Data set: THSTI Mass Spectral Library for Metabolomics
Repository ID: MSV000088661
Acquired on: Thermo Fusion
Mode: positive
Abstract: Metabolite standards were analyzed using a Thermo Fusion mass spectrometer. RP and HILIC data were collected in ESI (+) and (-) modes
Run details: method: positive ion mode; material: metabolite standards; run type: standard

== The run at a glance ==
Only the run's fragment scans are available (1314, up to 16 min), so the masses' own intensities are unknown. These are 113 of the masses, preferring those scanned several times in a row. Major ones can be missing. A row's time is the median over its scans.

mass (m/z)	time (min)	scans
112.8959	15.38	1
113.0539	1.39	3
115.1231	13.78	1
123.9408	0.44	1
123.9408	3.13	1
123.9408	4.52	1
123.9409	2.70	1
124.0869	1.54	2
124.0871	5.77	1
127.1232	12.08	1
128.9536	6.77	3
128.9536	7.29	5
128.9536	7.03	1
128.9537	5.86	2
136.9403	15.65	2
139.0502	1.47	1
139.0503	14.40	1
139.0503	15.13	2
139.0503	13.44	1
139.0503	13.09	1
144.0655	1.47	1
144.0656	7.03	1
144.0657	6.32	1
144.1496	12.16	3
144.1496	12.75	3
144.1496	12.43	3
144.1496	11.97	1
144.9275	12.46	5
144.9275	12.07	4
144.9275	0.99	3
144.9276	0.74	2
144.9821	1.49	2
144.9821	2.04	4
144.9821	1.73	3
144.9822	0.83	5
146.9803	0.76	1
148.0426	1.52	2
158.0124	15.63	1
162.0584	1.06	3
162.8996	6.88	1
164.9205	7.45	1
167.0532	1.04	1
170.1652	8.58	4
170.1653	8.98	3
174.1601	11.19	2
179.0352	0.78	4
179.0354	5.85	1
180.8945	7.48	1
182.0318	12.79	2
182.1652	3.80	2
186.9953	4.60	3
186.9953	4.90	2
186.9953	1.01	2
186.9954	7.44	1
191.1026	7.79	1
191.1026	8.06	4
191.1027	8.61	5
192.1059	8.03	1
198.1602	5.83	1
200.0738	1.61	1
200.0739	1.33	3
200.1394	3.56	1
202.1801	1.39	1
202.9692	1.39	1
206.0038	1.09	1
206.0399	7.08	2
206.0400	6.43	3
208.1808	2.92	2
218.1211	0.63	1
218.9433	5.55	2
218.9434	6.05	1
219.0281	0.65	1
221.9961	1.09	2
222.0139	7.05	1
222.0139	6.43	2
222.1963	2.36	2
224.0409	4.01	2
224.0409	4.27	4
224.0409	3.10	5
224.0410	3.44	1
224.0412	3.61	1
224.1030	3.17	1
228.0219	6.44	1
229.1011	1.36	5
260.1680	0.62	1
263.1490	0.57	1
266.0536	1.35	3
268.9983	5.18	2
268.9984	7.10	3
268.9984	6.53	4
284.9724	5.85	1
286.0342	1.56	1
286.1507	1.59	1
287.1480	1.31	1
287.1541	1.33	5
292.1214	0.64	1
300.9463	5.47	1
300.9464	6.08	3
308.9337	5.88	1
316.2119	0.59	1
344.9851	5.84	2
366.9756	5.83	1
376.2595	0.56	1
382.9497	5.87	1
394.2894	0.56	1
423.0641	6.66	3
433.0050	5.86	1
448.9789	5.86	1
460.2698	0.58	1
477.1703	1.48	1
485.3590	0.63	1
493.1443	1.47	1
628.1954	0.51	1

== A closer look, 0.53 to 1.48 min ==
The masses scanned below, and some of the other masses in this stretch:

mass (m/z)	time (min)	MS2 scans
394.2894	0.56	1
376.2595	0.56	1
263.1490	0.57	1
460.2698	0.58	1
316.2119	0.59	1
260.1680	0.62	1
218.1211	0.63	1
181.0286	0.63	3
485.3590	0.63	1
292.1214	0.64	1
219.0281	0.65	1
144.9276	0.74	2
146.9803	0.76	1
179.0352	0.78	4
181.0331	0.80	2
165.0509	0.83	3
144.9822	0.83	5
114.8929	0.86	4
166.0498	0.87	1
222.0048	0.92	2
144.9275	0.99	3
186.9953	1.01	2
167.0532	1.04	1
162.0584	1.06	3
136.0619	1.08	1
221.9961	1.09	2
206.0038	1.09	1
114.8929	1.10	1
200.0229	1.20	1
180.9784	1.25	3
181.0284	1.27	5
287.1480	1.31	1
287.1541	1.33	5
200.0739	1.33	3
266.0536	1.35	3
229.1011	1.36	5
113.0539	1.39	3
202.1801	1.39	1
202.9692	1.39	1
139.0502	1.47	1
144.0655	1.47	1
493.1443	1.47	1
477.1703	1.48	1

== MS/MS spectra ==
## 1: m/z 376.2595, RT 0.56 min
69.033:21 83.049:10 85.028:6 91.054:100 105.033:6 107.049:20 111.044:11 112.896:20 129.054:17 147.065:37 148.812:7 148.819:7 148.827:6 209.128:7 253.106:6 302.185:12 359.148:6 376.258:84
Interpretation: [M+H]+ of C21H33N3O3; a weak lead is CC(C)(C)C(=O)Nc1cc(NC(=O)C(C)(C)C)cc(NC(=O)C(C)(C)C)c1 or something close to it. Confidence 0.51.
Chance of each structure for C21H33N3O3 [M+H]+: 0.42 CC(C)(C)C(=O)Nc1cc(NC(=O)C(C)(C)C)cc(NC(=O)C(C)(C)C)c1; 0.05 N-[3,5-bis(2-methylbutanoylamino)phenyl]-2-methylbutanamide, CCC(C)C(=O)Nc1cc(NC(=O)C(C)CC)cc(NC(=O)C(C)CC)c1; 0.53 other
Peak assignments: 69.033 C4H5O+; 83.049 C5H7O+; 85.028 C4H5O2+; 91.054 C7H7+; 105.033 C7H5O+; 107.049 C7H7O+; 111.044 C6H7O2+; 129.054 C6H9O3+; 209.128 C11H17N2O2+; 376.258 C21H34N3O3+ precursor

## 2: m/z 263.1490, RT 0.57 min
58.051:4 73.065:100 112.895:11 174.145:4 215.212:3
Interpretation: C12H23O6+; most likely C12H22O6 as [M+H]+. No structure assigned. Confidence 0.73.
Chance of each structure for C12H22O6 [M+H]+: 0.25 Etoglucid, C(COCCOCC1CO1)OCCOCC1CO1; 0.75 other
Peak assignments: 73.065 C4H9O+

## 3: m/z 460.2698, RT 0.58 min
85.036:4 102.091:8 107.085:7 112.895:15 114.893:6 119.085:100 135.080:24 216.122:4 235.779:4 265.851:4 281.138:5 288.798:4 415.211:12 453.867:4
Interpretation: Tentative composition C26H38NO6+. This scan alone may not settle the call. Confidence 0.87.
Peak assignments: 102.091 C5H12NO+; 107.085 C8H11+; 119.085 C9H11+; 135.080 C9H11O+; 281.138 C15H21O5+; 415.211 C24H31O6+ loss of C2H7N

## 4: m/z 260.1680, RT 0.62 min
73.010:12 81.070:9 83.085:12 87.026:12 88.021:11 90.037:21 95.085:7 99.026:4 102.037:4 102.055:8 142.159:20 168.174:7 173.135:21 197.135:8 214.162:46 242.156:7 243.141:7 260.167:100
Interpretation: C13H26NO2S+; most likely C13H25NO2S as [M+H]+. No structure assigned. Confidence 0.84.
Chance of each structure for C13H25NO2S [M+H]+: 0.08 CCCCCCCCC1NC(C(=O)O)CCS1 (in silico); 0.07 CCCCCCC=CCNC(CCS)C(=O)O (in silico); 0.85 other
Peak assignments: 73.010 C3H5S+; 81.070 C6H9+; 83.085 C6H11+; 87.026 C4H7S+; 88.021 C3H6NS+; 90.037 C3H8NS+; 95.085 C7H11+; 99.026 C5H7S+; 102.037 C4H8NS+; 102.055 C4H8NO2+; 142.159 C9H20N+; 168.174 C11H22N+ loss of C2H4O2S; 173.135 C10H21S+ loss of C3H5NO2; 197.135 C12H21S+ loss of CH5NO2; 214.162 C12H24NS+ loss of CH2O2; 243.141 C13H23O2S+ loss of NH3; 260.167 C13H26NO2S+ precursor

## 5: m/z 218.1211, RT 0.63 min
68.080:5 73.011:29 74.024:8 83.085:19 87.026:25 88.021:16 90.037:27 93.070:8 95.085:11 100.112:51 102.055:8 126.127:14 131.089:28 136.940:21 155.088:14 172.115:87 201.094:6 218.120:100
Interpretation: Tentatively 2-pentyl-1,3-thiazinane-4-carboxylic acid, CCCCCC1NC(C(=O)O)CCS1 (C10H19NO2S, [M+H]+). Confidence 0.53. Likely class: Carboxylic acids and derivatives.
Chance of each structure for C10H19NO2S [M+H]+: 0.53 2-pentyl-1,3-thiazinane-4-carboxylic acid, CCCCCC1NC(C(=O)O)CCS1; 0.10 2-pentan-2-yl-1,3-thiazinane-4-carboxylic acid, CCCC(C)C1NC(C(=O)O)CCS1; 0.04 CC(C)CC1(C)NC(C(=O)O)CCS1; 0.33 other
Peak assignments: 73.011 C3H5S+; 74.024 C2H4NO2+; 83.085 C6H11+; 87.026 C4H7S+; 88.021 C3H6NS+; 90.037 C3H8NS+; 93.070 C7H9+; 95.085 C7H11+; 100.112 C6H14N+; 102.055 C4H8NO2+; 126.127 C8H16N+ loss of C2H4O2S; 131.089 C7H15S+ loss of C3H5NO2; 155.088 C9H15S+ loss of CH5NO2; 172.115 C9H18NS+ loss of CH2O2; 201.094 C10H17O2S+ loss of NH3; 218.120 C10H20NO2S+ precursor

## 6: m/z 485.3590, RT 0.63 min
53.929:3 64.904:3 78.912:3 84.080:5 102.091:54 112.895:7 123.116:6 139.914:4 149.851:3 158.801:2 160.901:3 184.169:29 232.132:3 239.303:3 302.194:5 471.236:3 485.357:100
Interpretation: C26H49N2O6+; most likely C26H48N2O6 as [M+H]+. No structure assigned. This scan alone may not settle the call. Confidence 0.82.
Chance of each structure for C26H48N2O6 [M+H]+: 0.29 CC1(C)CC(OC(=O)CCC(=O)OC2CC(C)(C)N(CCO)C(C)(C)C2)CC(C)(C)N1CCO; 0.05 CCON1C(C)(C)CC(OC(=O)CCC(=O)OC2CC(C)(C)N(OCC)C(C)(C)C2)CC1(C)C; 0.03 CC1(C)CC(C(CC(=O)O)(C(=O)O)C2CC(C)(C)N(CCO)C(C)(C)C2)CC(C)(C)N1CCO; 0.03 CC(O)N1C(C)(C)CC(OC(=O)CCC(=O)OC2CC(C)(C)N(C(C)O)C(C)(C)C2)CC1(C)C; 0.60 other
Peak assignments: 84.080 C5H10N+; 102.091 C5H12NO+; 123.116 C9H15+; 184.169 C11H22NO+; 485.357 C26H49N2O6+ precursor

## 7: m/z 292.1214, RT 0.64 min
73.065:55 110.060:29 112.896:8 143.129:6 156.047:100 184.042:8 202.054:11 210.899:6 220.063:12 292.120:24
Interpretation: Low-mass fragments fit 110.060 C6H8NO+, 73.065 C4H9O+. Tentative formulas, best first: C12H22NO5S+, score 0.42. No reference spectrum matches.

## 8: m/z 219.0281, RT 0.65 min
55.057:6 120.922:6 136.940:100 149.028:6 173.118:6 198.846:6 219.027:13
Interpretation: Reads as inorganic or metal-containing ion. Confidence 0.65.

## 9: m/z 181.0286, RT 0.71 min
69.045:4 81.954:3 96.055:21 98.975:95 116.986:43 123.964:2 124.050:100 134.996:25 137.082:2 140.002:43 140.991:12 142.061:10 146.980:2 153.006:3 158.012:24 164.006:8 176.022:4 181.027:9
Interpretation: Probably not a sample metabolite as such: calcium adduct ion, CaC6H9N2O2+. This scan alone may not settle the call. Confidence 0.88.

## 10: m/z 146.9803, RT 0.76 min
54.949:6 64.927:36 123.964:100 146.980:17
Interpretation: Reads as inorganic or metal-containing ion. This scan alone may not settle the call. Confidence 0.78.

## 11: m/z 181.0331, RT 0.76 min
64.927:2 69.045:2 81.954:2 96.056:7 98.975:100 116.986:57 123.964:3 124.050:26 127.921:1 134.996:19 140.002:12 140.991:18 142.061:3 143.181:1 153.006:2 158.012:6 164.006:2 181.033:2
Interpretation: No formula scored well. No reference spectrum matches.

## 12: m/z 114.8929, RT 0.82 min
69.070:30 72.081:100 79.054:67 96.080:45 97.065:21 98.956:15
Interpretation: No formula scored well. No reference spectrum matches.

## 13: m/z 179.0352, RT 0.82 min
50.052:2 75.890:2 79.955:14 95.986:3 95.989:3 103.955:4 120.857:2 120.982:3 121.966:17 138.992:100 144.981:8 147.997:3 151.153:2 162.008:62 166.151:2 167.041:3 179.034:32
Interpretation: Reads as inorganic or metal-containing ion. Confidence 0.80.

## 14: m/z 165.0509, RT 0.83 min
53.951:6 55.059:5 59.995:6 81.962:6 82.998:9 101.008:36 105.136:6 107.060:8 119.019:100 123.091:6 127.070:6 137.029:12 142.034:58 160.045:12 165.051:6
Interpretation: Probably not a sample metabolite as such: magnesium adduct ion, MgC6H9N2O2+. Confidence 0.76.

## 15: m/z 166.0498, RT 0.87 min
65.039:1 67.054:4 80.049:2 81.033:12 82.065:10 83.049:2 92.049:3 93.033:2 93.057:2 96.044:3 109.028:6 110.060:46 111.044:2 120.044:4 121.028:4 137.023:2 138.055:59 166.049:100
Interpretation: Composition C8H8NO3+; not identified further. Confidence 0.99.
Peak assignments: 67.054 C5H7+ loss of C3HNO3; 81.033 C5H5O+ loss of C3H3NO2; 82.065 C5H8N+ loss of C3O3; 92.049 C6H6N+ loss of C2H2O3; 96.044 C5H6NO+ loss of C3H2O2; 109.028 C6H5O2+ loss of C2H3NO; 110.060 C6H8NO+ loss of C2O2; 120.044 C7H6NO+ loss of CH2O2; 121.028 C7H5O2+ loss of CH3NO; 138.055 C7H8NO2+ loss of CO; 166.049 C8H8NO3+ precursor

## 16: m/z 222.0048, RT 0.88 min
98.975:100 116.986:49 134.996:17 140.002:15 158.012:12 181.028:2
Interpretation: Probably not a sample metabolite as such: calcium adduct ion, CaC6H9NO4Na+. Confidence 0.94.

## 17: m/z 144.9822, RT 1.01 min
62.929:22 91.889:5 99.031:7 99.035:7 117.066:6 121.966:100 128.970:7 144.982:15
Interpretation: Reads as inorganic or metal-containing ion. Confidence 0.65.

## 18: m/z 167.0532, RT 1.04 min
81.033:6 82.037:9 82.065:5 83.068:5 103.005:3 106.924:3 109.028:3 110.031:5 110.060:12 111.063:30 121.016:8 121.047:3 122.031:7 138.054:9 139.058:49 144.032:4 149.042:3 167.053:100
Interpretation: Composition C8H8NO3+; not identified further. The selected precursor is its M+1 isotope peak.

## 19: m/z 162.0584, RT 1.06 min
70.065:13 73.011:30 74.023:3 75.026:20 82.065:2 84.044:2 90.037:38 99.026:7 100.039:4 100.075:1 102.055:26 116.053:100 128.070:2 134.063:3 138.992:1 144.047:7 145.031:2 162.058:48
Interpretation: Composition C6H12NO2S+; not identified further. Confidence 0.99.
Chance of each structure for C6H11NO2S [M+H]+: 0.07 2-methyl-1,3-thiazinane-4-carboxylic acid, CC1NC(C(=O)O)CCS1; 0.06 2-(ethenylamino)-4-sulfanylbutanoic acid, C=CNC(CCS)C(=O)O; 0.05 O=C1SCCC1NCCO (in silico); 0.82 other
Peak assignments: 70.065 C4H8N+ loss of C2H4O2S; 73.011 C3H5S+ loss of C3H7NO2; 75.026 C3H7S+ loss of C3H5NO2; 90.037 C3H8NS+ loss of C3H4O2; 99.026 C5H7S+ loss of CH5NO2; 100.039 C4H6NO2+ loss of C2H6S; 102.055 C4H8NO2+ loss of C2H4S; 116.053 C5H10NS+ loss of CH2O2; 144.047 C6H10NOS+ loss of H2O; 162.058 C6H12NO2S+ precursor

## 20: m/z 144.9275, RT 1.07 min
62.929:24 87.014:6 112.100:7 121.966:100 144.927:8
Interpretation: Reads as inorganic or metal-containing ion. Confidence 0.65.

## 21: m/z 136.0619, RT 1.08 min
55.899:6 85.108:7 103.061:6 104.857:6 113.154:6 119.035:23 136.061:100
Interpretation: Composition C5H6N5+; not identified further.

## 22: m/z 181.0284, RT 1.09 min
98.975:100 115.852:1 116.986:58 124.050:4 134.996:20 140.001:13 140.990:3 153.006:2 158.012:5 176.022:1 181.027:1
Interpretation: Probably not a sample metabolite as such: calcium adduct ion, CaC6H9N2O2+. Confidence 0.89.

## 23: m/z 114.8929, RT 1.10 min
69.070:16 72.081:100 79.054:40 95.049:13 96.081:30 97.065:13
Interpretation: No formula scored well. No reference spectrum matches.

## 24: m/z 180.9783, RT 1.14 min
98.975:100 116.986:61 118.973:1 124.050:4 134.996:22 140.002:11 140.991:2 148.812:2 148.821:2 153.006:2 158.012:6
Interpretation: Reads as inorganic or metal-containing ion. Confidence 0.80.

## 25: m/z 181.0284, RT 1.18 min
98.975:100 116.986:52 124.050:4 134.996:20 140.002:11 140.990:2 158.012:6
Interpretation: Probably not a sample metabolite as such: calcium adduct ion, CaC6H9N2O2+. Confidence 0.89.

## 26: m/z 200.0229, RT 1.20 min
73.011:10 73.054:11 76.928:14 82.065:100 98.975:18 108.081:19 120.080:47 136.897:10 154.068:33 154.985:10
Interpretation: No formula scored well. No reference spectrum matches.

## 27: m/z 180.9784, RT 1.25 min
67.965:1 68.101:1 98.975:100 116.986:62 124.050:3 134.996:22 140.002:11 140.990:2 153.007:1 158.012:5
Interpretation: Reads as inorganic or metal-containing ion. Confidence 0.80.

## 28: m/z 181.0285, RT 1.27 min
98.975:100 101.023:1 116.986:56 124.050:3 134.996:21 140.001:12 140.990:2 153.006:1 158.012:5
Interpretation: Probably not a sample metabolite as such: calcium adduct ion, CaC6H9N2O2+. Confidence 0.89.

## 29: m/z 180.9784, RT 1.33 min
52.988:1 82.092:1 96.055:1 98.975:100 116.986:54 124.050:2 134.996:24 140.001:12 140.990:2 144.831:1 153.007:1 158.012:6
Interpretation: Reads as inorganic or metal-containing ion. Confidence 0.80.

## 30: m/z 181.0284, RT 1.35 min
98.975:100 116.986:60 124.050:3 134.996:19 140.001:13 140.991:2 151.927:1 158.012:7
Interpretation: Probably not a sample metabolite as such: calcium adduct ion, CaC6H9N2O2+. Confidence 0.89.

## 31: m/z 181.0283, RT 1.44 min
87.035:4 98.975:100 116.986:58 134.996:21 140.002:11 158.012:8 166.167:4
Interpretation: Probably not a sample metabolite as such: calcium adduct ion, CaC6H9N2O2+. Confidence 0.89.

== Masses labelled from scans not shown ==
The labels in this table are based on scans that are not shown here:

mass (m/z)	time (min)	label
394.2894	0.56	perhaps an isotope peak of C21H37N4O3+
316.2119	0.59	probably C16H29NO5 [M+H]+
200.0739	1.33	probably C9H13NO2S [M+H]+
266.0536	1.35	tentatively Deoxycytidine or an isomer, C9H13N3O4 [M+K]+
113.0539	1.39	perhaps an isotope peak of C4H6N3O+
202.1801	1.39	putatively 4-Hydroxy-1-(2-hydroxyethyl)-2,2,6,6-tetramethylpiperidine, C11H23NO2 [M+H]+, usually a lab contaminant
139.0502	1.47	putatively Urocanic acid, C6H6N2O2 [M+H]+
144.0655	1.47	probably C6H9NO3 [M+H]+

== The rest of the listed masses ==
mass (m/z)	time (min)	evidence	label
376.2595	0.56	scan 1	tentatively CC(C)(C)C(=O)Nc1cc(NC(=O)C(C)(C)C)cc(NC(=O)C(C)(C)C)c1 or an isomer, C21H33N3O3 [M+H]+, usually a lab contaminant
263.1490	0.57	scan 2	probably C12H22O6 [M+H]+
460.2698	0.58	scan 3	tentatively C26H38NO6+
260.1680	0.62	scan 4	probably C13H25NO2S [M+H]+
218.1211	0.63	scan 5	tentatively 2-pentyl-1,3-thiazinane-4-carboxylic acid, C10H19NO2S [M+H]+
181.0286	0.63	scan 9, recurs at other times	probably a calcium adduct ion (perhaps background, or a peak's tail)
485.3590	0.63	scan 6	probably C26H48N2O6 [M+H]+
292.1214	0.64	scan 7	unknown
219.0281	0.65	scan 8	probably an inorganic or metal-containing ion
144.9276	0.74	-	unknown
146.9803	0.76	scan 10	probably an inorganic or metal-containing ion
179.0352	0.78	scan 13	probably an inorganic or metal-containing ion
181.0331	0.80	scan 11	unknown
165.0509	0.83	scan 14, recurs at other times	probably a magnesium adduct ion (perhaps background, or a peak's tail)
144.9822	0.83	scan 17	probably an inorganic or metal-containing ion
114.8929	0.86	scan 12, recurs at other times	unknown (perhaps background, or a peak's tail)
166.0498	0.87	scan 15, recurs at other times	C8H8NO3+ (perhaps background, or a peak's tail)
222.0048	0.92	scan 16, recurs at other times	probably a calcium adduct ion (perhaps background, or a peak's tail)
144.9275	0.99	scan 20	probably an inorganic or metal-containing ion
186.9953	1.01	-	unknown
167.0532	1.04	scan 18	perhaps an isotope peak of C8H8NO3+
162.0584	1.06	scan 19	C6H12NO2S+
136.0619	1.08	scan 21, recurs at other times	probably C5H6N5+ (perhaps background, or a peak's tail)
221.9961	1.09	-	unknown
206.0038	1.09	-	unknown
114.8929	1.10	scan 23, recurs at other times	unknown (perhaps background, or a peak's tail)
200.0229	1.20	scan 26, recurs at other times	unknown (perhaps background, or a peak's tail)
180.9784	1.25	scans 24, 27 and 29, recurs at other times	probably an inorganic or metal-containing ion (perhaps background, or a peak's tail)
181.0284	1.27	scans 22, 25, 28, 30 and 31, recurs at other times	probably a calcium adduct ion (perhaps background, or a peak's tail)
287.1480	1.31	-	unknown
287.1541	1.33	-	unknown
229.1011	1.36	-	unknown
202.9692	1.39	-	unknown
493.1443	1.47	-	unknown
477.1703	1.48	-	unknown